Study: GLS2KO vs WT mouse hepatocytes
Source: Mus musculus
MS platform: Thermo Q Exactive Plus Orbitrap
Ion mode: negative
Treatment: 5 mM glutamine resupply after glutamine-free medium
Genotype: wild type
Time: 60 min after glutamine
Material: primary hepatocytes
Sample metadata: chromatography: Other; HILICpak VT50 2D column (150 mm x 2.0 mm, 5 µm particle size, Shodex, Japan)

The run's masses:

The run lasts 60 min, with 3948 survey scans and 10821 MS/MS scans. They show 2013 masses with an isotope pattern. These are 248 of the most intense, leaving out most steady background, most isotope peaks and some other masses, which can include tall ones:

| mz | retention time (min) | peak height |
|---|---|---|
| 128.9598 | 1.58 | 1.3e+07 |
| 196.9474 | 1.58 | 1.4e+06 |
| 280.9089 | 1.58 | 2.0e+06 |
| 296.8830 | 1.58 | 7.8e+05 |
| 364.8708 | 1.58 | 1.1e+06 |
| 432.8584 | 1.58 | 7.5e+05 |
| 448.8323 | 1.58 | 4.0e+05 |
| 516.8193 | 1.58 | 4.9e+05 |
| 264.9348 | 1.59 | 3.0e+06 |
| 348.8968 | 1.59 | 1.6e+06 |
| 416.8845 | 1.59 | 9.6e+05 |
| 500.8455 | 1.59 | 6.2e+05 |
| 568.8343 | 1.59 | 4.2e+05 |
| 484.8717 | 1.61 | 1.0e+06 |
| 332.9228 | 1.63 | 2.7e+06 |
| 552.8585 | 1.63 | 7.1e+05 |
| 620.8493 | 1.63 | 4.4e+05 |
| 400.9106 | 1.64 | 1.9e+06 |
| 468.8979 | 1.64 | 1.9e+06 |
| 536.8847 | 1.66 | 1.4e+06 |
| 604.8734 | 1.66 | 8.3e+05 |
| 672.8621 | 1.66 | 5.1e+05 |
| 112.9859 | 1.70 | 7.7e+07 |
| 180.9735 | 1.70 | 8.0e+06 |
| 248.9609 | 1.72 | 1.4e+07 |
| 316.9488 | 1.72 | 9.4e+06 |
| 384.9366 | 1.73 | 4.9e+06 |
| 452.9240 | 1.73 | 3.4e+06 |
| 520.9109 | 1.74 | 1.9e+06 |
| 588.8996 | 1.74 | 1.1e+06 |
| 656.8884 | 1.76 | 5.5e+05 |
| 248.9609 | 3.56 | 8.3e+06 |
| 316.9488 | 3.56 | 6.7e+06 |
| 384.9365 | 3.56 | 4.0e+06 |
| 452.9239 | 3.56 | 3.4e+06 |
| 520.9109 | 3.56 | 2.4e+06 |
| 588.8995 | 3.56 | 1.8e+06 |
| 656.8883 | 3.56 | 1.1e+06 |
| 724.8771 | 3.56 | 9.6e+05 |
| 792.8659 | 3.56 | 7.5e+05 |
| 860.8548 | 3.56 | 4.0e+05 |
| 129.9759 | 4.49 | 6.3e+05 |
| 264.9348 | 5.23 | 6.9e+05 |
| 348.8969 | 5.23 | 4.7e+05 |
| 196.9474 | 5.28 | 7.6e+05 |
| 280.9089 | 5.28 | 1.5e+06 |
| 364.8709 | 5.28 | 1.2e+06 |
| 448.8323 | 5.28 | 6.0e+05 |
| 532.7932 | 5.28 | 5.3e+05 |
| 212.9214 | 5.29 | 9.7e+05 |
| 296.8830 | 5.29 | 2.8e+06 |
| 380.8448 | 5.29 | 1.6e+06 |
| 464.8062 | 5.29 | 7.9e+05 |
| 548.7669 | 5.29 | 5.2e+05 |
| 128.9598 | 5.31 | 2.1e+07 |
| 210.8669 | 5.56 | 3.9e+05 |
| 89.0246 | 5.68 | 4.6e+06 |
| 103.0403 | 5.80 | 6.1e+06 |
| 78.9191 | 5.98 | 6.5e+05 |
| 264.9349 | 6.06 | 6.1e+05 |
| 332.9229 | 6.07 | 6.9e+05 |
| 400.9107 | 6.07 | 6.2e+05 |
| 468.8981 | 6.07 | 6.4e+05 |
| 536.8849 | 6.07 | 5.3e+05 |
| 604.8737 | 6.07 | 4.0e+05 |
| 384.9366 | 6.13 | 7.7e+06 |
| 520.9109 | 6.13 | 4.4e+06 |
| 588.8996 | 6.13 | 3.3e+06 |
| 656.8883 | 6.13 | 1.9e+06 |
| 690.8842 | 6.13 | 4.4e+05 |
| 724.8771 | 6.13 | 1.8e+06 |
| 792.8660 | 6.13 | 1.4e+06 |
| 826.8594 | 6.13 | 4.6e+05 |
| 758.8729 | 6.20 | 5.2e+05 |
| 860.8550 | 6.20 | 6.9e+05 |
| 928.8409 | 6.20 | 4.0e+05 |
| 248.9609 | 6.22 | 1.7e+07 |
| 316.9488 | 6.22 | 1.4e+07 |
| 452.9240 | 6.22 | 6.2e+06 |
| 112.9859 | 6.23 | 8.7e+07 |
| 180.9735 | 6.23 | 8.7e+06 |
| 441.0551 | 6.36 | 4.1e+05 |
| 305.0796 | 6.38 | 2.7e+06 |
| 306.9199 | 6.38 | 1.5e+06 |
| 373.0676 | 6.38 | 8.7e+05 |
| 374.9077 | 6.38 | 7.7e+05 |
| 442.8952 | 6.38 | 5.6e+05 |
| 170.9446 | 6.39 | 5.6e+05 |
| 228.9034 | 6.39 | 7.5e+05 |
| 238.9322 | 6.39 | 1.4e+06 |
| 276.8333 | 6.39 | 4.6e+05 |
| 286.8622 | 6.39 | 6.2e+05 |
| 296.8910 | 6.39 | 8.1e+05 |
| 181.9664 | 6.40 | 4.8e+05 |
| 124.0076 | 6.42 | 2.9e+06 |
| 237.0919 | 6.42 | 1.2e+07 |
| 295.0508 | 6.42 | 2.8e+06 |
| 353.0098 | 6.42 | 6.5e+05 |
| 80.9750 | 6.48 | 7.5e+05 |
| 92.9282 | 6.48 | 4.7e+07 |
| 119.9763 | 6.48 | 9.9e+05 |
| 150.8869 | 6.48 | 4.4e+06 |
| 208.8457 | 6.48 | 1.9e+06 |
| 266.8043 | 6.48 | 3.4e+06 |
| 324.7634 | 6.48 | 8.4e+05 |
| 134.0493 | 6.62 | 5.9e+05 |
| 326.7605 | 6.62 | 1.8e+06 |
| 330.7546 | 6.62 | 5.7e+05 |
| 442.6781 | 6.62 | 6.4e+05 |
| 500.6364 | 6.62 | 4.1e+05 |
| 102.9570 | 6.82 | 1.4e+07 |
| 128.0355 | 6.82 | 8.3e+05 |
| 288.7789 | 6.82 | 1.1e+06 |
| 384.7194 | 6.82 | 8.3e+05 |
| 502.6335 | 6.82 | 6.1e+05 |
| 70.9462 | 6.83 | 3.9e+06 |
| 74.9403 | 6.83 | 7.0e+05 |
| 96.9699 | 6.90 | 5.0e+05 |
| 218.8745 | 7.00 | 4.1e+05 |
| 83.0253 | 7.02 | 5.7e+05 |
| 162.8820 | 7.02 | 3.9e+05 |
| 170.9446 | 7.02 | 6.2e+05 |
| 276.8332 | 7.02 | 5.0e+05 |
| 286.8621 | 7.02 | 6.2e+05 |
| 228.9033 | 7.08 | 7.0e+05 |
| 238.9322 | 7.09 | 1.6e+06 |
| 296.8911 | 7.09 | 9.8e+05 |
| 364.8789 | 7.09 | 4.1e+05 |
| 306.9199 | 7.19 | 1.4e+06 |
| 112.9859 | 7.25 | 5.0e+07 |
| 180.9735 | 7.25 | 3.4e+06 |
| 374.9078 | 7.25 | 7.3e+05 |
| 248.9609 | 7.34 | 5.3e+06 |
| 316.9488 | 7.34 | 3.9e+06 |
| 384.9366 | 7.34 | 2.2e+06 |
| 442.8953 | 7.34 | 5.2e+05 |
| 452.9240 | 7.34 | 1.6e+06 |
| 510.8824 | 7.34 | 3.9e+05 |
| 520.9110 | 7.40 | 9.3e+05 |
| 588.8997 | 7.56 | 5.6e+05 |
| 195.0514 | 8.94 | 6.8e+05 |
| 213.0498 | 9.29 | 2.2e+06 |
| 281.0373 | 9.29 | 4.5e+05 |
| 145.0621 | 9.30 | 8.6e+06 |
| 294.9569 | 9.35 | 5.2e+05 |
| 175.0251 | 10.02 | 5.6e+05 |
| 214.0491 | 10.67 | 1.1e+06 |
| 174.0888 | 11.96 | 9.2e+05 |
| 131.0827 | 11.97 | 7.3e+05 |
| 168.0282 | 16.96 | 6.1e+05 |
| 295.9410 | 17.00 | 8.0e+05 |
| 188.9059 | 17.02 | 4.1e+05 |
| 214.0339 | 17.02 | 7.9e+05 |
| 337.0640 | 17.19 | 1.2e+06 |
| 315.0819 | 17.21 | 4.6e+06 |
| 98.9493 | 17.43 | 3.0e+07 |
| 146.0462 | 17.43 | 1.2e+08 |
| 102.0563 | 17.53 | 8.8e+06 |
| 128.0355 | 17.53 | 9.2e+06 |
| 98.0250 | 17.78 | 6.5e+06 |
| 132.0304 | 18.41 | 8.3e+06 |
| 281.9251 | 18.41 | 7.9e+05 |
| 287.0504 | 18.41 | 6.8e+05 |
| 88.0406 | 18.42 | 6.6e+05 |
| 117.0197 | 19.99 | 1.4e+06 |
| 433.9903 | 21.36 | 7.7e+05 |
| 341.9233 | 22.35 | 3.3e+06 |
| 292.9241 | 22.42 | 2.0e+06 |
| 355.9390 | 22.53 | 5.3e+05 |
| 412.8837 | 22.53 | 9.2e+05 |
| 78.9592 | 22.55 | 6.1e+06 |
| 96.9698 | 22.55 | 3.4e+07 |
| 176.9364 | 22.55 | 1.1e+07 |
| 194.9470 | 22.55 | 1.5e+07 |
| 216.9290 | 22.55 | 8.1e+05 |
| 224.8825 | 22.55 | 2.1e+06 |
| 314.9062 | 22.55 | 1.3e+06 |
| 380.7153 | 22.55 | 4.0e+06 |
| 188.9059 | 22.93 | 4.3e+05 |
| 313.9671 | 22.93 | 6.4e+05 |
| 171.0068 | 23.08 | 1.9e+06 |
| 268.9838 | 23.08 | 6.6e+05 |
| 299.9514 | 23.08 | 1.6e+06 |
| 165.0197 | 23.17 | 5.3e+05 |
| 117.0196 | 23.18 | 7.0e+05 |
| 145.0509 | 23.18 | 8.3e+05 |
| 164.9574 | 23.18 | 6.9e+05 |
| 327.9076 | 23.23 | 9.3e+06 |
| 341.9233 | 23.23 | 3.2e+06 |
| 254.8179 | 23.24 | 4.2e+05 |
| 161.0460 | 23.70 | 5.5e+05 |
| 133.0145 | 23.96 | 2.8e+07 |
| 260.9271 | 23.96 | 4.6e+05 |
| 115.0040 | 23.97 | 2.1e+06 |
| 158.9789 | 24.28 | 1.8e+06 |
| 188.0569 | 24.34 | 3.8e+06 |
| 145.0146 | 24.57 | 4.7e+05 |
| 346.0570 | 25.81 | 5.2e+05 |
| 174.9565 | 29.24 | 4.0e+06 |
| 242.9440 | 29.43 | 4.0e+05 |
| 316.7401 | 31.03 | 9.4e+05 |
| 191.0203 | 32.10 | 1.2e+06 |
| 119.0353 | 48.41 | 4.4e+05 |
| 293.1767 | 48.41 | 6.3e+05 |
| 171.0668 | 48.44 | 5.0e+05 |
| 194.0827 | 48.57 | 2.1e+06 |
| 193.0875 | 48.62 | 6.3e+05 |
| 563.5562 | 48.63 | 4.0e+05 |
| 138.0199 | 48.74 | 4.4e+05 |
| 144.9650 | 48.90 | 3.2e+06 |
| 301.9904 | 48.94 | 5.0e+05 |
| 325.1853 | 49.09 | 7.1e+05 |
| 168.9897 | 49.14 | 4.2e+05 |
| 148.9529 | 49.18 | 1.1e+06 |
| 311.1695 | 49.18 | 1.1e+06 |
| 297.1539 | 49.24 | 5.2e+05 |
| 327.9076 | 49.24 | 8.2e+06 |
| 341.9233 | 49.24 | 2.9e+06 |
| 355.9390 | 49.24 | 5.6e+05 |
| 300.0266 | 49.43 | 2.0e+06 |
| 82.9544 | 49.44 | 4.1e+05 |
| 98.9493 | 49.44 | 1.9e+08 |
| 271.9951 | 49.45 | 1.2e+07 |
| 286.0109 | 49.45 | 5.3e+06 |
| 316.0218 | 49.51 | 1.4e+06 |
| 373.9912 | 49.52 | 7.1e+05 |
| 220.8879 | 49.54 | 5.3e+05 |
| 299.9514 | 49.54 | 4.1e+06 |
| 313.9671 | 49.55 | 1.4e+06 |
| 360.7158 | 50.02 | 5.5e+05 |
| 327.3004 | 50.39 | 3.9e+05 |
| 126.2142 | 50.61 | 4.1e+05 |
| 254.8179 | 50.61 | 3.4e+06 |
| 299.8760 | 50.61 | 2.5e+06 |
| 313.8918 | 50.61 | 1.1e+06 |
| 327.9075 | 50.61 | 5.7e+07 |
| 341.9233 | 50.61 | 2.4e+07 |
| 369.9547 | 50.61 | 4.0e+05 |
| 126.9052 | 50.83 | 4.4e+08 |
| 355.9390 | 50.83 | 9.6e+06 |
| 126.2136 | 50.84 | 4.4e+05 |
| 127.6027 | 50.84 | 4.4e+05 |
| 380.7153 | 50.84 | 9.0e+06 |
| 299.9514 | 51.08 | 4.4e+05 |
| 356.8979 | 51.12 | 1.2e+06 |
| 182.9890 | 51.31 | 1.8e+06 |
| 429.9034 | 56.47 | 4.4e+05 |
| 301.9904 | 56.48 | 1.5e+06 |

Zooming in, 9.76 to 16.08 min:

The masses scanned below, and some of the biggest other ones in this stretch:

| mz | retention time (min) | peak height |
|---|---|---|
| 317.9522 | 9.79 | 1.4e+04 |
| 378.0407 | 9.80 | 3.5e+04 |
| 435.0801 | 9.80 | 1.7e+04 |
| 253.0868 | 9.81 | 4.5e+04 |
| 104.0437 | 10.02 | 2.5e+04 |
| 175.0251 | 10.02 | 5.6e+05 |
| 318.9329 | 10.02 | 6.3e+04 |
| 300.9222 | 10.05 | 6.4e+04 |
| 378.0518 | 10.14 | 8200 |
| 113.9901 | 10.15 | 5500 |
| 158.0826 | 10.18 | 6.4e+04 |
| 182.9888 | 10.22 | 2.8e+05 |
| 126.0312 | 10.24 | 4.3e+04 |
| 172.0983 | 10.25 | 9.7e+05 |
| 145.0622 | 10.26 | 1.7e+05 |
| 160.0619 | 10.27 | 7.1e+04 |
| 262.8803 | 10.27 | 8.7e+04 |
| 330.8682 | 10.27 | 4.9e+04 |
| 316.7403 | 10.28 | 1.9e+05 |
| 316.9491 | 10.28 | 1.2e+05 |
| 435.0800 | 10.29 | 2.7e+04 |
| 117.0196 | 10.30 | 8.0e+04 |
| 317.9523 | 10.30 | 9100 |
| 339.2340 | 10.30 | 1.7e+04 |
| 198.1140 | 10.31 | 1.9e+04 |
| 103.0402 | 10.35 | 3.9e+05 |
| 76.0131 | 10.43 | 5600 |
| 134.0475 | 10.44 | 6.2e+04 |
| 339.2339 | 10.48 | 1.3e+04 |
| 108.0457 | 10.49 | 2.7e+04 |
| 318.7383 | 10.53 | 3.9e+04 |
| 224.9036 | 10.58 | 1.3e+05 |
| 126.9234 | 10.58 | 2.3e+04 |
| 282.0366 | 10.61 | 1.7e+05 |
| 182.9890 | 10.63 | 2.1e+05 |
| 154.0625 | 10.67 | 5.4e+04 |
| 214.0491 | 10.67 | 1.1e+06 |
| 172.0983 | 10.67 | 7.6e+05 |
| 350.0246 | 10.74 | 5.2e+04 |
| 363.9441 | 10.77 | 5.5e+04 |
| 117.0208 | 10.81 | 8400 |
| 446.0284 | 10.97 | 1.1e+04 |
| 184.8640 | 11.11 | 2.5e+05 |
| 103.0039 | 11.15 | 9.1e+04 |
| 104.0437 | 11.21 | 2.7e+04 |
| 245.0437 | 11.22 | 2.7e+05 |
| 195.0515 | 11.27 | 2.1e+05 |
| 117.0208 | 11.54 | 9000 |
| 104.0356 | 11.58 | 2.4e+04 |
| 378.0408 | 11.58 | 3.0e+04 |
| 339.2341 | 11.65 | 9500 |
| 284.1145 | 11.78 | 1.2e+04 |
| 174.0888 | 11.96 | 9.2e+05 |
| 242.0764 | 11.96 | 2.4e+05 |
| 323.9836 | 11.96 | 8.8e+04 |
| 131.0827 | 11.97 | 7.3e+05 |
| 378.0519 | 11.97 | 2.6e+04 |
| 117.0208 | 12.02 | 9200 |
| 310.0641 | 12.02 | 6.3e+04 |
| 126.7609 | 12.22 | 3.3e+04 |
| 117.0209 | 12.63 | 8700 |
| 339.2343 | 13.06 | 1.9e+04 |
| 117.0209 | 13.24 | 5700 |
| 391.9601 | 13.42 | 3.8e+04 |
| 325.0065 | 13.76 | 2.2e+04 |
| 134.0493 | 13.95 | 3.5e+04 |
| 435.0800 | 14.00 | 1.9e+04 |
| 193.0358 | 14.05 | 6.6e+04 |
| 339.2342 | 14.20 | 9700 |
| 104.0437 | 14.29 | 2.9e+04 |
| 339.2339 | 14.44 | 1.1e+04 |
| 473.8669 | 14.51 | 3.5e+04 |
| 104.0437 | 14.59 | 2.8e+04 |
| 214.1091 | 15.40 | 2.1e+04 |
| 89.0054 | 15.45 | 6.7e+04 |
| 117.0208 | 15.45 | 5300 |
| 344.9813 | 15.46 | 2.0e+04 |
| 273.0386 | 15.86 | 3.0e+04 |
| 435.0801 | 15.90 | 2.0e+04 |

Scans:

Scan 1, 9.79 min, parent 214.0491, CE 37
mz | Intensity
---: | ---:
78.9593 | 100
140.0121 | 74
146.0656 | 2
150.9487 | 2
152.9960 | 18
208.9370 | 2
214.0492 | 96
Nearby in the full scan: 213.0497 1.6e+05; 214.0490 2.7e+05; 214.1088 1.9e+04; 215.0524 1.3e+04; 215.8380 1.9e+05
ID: The ion is C5H13NO6P-. Likely class: Glycerophospholipids.
Assigned peaks: 214.0492 = C5H13NO6P- (precursor) | 152.9960 = C3H6O5P- (C2H7NO lost) | 140.0121 = C2H7NO4P- (C3H6O2 lost) | 78.9593 = O3P-

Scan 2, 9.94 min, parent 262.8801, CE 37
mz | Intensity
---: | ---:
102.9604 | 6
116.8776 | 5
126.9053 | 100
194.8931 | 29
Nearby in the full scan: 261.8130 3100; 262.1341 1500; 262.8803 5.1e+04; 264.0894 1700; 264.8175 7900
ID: Reads as inorganic or metal-containing ion.

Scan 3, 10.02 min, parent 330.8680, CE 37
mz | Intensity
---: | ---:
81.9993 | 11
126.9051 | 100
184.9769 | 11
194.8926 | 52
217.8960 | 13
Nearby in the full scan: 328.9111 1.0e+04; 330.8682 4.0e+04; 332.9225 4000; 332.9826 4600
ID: Reads as inorganic or metal-containing ion.

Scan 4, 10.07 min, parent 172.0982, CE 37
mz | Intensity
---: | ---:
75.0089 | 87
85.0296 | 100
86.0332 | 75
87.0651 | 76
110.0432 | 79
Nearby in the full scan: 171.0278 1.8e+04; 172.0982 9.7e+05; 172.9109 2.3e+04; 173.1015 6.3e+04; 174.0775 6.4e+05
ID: The ion is C8H14NO3-. Much of the strong signal is not assigned to this ion.

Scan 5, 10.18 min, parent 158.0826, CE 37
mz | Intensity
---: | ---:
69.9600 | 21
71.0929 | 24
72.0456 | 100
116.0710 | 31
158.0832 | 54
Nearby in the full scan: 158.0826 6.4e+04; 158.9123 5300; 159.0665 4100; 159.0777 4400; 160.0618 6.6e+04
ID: Likely formula C7H13NO3 ([M-H]-, ion C7H12NO3-).
Assigned peaks: 158.0832 = C7H12NO3- (precursor) | 116.0710 = C5H10NO2- (C2H2O lost) | 72.0456 = C3H6NO- (C4H6O2 lost)

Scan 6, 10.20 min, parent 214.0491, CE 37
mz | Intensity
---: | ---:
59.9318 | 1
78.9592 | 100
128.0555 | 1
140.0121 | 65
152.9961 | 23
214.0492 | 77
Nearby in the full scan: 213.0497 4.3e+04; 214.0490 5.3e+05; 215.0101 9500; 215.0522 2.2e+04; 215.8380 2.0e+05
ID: The ion is C5H13NO6P-. Likely class: Glycerophospholipids.
Assigned peaks: 214.0492 = C5H13NO6P- (precursor) | 152.9961 = C3H6O5P- (C2H7NO lost) | 140.0121 = C2H7NO4P- (C3H6O2 lost) | 78.9592 = O3P-

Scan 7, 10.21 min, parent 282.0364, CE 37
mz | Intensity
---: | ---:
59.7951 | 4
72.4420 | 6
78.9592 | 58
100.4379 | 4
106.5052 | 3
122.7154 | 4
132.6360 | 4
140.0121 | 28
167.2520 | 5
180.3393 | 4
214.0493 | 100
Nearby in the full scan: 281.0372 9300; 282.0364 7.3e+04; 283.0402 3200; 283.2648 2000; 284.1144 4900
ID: Likely glycerol-3-phosphoethanolamine, NCCOP(=O)(O)OCC(O)CO (C5H14NO6P, [M-H+HCOONa]-). Likely class: Glycerophospholipids. Another ion of the same compound would help confirm this.
Assigned peaks: 214.0493 = C5H13NO6P- (CHNaO2 lost) | 140.0121 = C2H7NO4P- phosphoethanolamine | 78.9592 = O3P- metaphosphate

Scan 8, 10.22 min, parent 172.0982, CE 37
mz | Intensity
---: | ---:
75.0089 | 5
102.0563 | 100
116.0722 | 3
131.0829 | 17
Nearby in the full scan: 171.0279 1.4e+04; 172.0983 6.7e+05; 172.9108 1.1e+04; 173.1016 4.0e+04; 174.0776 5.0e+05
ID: Likely formula C8H15NO3 ([M-H]-, ion C8H14NO3-). Likely class: Carboxylic acids and derivatives.
Assigned peaks: 102.0563 = C4H8NO2- (C4H6O lost) | 75.0089 = C2H3O3- (C6H11N lost)

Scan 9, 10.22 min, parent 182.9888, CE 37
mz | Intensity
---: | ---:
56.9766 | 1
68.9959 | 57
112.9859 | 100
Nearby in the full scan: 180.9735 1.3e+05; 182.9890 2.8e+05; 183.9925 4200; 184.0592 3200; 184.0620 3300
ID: The ion is C3HF6O2-. Likely class: Organooxygen compounds.
Assigned peaks: 112.9859 = C2F3O2- (CHF3 lost) | 68.9959 = CF3-

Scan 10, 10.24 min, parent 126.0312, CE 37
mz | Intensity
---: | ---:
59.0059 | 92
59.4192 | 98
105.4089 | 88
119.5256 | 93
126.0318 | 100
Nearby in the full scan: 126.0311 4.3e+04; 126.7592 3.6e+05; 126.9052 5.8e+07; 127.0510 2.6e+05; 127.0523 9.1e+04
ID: Best ion formula, uncertain: C4H4N3O2-. Another ion of the same compound would help confirm this. Much of the strong signal is not assigned to this ion. The spectrum may be mixed.

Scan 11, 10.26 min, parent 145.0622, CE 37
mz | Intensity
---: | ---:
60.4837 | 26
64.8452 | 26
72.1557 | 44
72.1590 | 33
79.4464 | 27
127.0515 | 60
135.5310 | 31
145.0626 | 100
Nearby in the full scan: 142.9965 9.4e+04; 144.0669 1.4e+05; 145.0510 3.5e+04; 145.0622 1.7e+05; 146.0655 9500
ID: The ion is C5H9N2O3-. A better scan would help confirm this.

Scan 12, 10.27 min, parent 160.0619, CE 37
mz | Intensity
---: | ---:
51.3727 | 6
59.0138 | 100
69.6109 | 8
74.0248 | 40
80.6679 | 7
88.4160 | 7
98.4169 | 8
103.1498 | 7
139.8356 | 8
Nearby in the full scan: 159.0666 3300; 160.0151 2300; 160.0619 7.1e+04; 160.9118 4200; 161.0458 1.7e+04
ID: The ion is C6H10NO4-.
Assigned peaks: 74.0248 = C2H4NO2- (C4H6O2 lost) | 59.0138 = C2H3O2-

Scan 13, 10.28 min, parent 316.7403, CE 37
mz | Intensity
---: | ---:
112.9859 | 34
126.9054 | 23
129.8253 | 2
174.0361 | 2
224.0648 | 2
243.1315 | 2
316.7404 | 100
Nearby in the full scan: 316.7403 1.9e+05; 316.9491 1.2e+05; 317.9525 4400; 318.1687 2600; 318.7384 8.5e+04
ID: Reads as inorganic or metal-containing ion.

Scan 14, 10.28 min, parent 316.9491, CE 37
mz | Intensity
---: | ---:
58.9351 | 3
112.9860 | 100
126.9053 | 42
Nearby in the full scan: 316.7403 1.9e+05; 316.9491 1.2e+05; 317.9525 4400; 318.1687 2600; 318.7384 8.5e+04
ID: Reads as salt cluster ion (C5H5O10Na4-). A better scan would help confirm this. The spectrum may be mixed.

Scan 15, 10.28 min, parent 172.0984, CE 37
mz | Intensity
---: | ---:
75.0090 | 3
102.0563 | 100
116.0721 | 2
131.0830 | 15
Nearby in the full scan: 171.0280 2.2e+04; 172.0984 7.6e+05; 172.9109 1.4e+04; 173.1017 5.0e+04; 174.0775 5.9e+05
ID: Likely formula C8H15NO3 ([M-H]-, ion C8H14NO3-). Likely class: Carboxylic acids and derivatives.
Assigned peaks: 102.0563 = C4H8NO2- (C4H6O lost)

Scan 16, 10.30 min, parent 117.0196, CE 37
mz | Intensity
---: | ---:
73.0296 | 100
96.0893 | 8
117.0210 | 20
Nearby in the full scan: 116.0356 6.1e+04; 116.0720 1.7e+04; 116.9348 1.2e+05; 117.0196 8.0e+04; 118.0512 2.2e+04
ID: Likely formula C4H6O4 ([M-H]-, ion C4H5O4-). A better scan would help confirm this. The spectrum may be mixed.
Assigned peaks: 117.0210 = C4H5O4- (precursor) | 73.0296 = C3H5O2- (CO2 lost)
Candidates for C4H6O4 [M-H]-, with the chance of each: Succinic acid, O=C(O)CCC(=O)O: 44% | 3-Methoxy-3-oxopropanoic acid, COC(=O)CC(=O)O: 3% | not listed: 53%

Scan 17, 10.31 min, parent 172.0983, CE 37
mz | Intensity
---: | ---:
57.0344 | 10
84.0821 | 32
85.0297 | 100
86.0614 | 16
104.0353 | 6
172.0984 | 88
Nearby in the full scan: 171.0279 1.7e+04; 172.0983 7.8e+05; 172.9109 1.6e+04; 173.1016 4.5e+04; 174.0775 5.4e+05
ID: Likely formula C8H15NO3 ([M-H]-, ion C8H14NO3-).
Assigned peaks: 172.0984 = C8H14NO3- (precursor) | 104.0353 = C3H6NO3- (C5H8 lost) | 86.0614 = C4H8NO- (C4H6O2 lost) | 85.0297 = C4H5O2- (C4H9NO lost) | 84.0821 = C5H10N- (C3H4O3 lost) | 57.0344 = C3H5O-
Candidates for C8H15NO3 [M-H]-, with the chance of each: CC(C)(C(=O)O)N1CCOCC1: 33% | not listed: 67%

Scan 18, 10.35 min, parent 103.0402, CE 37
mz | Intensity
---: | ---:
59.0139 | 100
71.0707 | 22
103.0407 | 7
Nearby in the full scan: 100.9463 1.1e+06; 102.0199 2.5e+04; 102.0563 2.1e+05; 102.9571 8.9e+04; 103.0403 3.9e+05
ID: The ion is C4H7O3-.
Assigned peaks: 103.0407 = C4H7O3- (precursor) | 59.0139 = C2H3O2- (C2H4O lost)

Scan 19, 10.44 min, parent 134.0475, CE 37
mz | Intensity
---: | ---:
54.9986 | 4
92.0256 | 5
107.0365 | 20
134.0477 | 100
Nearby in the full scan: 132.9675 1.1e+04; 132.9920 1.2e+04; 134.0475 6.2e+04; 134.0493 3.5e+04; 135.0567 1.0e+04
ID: The ion is C5H4N5-.
Assigned peaks: 134.0477 = C5H4N5- (precursor) | 107.0365 = C4H3N4- (HCN lost) | 92.0256 = C4H2N3- (CH2N2 lost)

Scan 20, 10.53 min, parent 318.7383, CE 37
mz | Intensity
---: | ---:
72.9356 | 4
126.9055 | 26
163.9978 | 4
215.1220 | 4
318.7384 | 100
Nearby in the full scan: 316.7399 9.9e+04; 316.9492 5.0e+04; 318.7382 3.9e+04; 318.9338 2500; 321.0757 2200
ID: Reads as inorganic or metal-containing ion.

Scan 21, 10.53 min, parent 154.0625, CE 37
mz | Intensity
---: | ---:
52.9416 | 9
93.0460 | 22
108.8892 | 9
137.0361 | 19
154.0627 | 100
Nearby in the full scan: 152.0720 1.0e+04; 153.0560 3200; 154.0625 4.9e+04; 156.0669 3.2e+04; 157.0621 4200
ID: [M-H]- of C6H9N3O2; probably histidine, NC(Cc1c[nH]cn1)C(=O)O or a near isomer. Likely class: Carboxylic acids and derivatives.
Assigned peaks: 154.0627 = C6H8N3O2- (precursor) | 137.0361 = C6H5N2O2- (NH3 lost) | 93.0460 = C5H5N2- (CH3NO2 lost)
Candidates for C6H9N3O2 [M-H]-, with the chance of each: histidine, NC(Cc1c[nH]cn1)C(=O)O: 48% | 3-Imidazolyl-alanine, NC(Cc1ncc[nH]1)C(=O)O: 8% | 2-amino-3-(2H-imidazol-4-yl)propanoic acid, NC(CC1=NCN=C1)C(=O)O: 3% | not listed: 41%

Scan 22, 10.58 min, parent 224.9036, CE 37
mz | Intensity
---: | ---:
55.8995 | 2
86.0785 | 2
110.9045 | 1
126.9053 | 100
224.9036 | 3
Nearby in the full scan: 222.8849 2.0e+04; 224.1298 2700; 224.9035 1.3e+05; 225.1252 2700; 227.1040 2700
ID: Reads as inorganic or metal-containing ion.

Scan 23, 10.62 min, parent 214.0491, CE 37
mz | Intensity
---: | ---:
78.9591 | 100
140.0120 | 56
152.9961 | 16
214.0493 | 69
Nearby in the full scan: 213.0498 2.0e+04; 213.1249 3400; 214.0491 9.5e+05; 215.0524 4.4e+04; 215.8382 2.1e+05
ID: This mass peaks at the same time as that of scan 7, and together they fit one molecule, C5H14NO6P, as [M-H+HCOONa]- there and [M-H]- here. The ion is then C5H13NO6P-.
Assigned peaks: 214.0493 = C5H13NO6P- (precursor) | 152.9961 = C3H6O5P- (C2H7NO lost) | 140.0120 = C2H7NO4P- (C3H6O2 lost) | 78.9591 = O3P-

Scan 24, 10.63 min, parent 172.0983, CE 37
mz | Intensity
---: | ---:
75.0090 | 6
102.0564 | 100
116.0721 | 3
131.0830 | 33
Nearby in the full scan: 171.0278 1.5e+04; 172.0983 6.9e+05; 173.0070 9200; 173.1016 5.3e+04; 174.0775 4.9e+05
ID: Likely formula C8H15NO3 ([M-H]-, ion C8H14NO3-). Likely class: Carboxylic acids and derivatives.
Assigned peaks: 102.0564 = C4H8NO2- (C4H6O lost) | 75.0090 = C2H3O3- (C6H11N lost)

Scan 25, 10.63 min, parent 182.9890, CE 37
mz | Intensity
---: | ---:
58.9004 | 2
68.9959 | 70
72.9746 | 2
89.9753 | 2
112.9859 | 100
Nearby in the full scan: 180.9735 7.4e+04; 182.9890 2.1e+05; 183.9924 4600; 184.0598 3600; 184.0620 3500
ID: Best ion formula, uncertain: C3HF6O2-.
Assigned peaks: 112.9859 = C2F3O2- (CHF3 lost) | 68.9959 = CF3-

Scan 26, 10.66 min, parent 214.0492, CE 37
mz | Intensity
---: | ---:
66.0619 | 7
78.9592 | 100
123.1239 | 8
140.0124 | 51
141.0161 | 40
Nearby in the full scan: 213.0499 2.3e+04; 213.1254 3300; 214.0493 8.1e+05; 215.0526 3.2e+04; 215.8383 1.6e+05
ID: This mass peaks at the same time as that of scan 7, and the two masses fit one molecule, C5H14NO6P, as [M-H+HCOONa]- there and [M-H]- here. That would make the ion C5H13NO6P-.
Assigned peaks: 140.0124 = C2H7NO4P- (C3H6O2 lost) | 78.9592 = O3P-

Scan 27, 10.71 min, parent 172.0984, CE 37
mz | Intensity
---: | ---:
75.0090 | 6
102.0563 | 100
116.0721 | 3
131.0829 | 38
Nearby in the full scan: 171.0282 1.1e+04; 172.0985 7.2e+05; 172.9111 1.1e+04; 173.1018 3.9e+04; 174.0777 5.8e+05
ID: Likely formula C8H15NO3 ([M-H]-, ion C8H14NO3-). Likely class: Carboxylic acids and derivatives.
Assigned peaks: 102.0563 = C4H8NO2- (C4H6O lost) | 75.0090 = C2H3O3- (C6H11N lost)

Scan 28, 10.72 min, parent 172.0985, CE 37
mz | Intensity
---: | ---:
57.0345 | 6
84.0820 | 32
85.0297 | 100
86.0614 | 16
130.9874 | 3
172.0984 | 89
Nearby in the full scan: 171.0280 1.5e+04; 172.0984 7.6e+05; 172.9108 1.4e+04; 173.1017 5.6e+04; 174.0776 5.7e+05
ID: Likely formula C8H15NO3 ([M-H]-, ion C8H14NO3-).
Assigned peaks: 172.0984 = C8H14NO3- (precursor) | 86.0614 = C4H8NO- (C4H6O2 lost) | 85.0297 = C4H5O2- (C4H9NO lost) | 84.0820 = C5H10N- (C3H4O3 lost) | 57.0345 = C3H5O-
Candidates for C8H15NO3 [M-H]-, with the chance of each: CC(C)(C(=O)O)N1CCOCC1: 33% | not listed: 67%

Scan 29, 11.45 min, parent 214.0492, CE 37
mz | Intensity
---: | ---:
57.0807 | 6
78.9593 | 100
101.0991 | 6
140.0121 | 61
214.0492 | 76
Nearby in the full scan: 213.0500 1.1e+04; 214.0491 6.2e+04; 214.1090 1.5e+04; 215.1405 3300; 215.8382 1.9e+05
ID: This mass peaks at the same time as that of scan 7, and together they fit one molecule, C5H14NO6P, as [M-H+HCOONa]- there and [M-H]- here. The ion is then C5H13NO6P-.
Assigned peaks: 214.0492 = C5H13NO6P- (precursor) | 140.0121 = C2H7NO4P- (C3H6O2 lost) | 78.9593 = O3P-

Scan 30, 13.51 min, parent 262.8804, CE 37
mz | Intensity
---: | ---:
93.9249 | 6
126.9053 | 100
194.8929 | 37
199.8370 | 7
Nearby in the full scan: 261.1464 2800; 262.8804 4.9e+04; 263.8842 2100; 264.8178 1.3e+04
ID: Reads as inorganic or metal-containing ion.

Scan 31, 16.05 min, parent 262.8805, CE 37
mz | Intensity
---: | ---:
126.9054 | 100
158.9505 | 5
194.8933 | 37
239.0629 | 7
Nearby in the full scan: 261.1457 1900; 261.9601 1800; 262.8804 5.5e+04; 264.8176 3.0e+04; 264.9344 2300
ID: Reads as inorganic or metal-containing ion.

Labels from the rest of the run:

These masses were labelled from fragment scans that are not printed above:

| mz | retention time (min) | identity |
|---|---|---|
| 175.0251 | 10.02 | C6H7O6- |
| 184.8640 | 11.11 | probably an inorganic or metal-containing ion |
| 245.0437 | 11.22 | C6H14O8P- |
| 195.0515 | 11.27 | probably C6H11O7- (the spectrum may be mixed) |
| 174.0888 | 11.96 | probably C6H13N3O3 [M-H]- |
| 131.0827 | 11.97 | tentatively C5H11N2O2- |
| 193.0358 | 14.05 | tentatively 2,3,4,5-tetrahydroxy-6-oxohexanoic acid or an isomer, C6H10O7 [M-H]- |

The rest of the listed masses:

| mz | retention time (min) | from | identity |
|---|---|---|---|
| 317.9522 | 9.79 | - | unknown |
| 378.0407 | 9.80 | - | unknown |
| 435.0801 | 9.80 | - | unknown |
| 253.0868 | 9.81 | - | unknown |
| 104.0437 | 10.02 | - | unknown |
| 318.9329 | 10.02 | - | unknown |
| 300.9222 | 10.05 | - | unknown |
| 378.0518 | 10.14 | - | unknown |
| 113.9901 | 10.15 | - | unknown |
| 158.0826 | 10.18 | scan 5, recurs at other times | probably C7H13NO3 [M-H]- (perhaps background, or a peak's tail) |
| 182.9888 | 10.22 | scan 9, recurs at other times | C3HF6O2- (perhaps background, or a peak's tail) |
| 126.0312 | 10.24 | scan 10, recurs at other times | tentatively C4H4N3O2- (the spectrum may be mixed) (perhaps background, or a peak's tail) |
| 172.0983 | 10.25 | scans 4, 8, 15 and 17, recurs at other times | probably C8H15NO3 [M-H]- (perhaps background, or a peak's tail) |
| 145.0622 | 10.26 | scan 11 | probably C5H9N2O3- |
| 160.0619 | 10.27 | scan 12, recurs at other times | C6H10NO4- (perhaps background, or a peak's tail) |
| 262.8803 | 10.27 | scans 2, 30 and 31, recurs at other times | probably an inorganic or metal-containing ion (perhaps background, or a peak's tail) |
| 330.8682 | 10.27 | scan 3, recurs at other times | probably an inorganic or metal-containing ion (perhaps background, or a peak's tail) |
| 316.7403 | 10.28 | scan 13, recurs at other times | probably an inorganic or metal-containing ion (perhaps background, or a peak's tail) |
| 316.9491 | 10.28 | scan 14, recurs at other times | probably a salt cluster ion (perhaps background, or a peak's tail) |
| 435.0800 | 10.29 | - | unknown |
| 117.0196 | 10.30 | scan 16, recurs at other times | probably C4H6O4 [M-H]- (the spectrum may be mixed) (perhaps background, or a peak's tail) |
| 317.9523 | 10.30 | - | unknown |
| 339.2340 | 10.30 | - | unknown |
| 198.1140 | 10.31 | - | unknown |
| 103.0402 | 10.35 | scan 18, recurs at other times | C4H7O3- (perhaps background, or a peak's tail) |
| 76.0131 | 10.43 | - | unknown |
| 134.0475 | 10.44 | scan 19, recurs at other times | C5H4N5- (perhaps background, or a peak's tail) |
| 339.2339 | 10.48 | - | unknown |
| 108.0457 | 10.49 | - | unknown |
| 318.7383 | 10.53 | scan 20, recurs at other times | probably an inorganic or metal-containing ion (perhaps background, or a peak's tail) |
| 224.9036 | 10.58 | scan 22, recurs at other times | probably an inorganic or metal-containing ion (perhaps background, or a peak's tail) |
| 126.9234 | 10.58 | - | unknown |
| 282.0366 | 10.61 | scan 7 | likely glycerol-3-phosphoethanolamine, C5H14NO6P [M-H+HCOONa]- |
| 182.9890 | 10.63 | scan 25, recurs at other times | tentatively C3HF6O2- (perhaps background, or a peak's tail) |
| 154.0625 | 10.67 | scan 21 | likely histidine or an isomer, C6H9N3O2 [M-H]- |
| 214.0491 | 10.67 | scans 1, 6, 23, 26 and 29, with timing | probably [M-H]- of the molecule that gives 282.0366 (likely glycerol-3-phosphoethanolamine) |
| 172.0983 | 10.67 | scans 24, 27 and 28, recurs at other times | probably C8H15NO3 [M-H]- (perhaps background, or a peak's tail) |
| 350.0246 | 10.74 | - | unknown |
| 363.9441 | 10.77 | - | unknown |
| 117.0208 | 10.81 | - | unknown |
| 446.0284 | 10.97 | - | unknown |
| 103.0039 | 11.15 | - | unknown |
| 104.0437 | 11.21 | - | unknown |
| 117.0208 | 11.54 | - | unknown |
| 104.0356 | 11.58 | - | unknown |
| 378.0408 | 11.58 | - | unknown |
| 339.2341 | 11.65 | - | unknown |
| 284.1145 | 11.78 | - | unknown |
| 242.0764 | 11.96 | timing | probably [M-H+HCOONa]- of the molecule that gives 174.0888 (C6H13N3O3) |
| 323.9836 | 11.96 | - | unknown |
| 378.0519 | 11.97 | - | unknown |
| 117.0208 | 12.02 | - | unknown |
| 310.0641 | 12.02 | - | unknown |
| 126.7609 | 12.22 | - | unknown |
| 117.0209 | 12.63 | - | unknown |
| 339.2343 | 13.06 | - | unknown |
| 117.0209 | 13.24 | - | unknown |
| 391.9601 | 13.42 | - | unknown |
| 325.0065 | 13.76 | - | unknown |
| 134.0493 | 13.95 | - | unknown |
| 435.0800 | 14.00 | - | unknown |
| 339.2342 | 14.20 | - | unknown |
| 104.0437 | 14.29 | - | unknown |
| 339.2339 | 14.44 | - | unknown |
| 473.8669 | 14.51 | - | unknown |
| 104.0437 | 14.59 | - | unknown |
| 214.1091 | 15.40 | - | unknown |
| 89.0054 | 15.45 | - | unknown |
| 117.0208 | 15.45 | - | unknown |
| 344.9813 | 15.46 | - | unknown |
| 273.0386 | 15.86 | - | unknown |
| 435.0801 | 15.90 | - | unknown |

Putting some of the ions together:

- At 10.61 min, 2 masses probably come from one molecule, likely glycerol-3-phosphoethanolamine (C5H14NO6P): 282.0366 [M-H+HCOONa]- and 214.0491 [M-H]-.
- At 11.96 min, 2 masses probably come from one molecule, C6H13N3O3: 174.0888 [M-H]- and 242.0764 [M-H+HCOONa]-.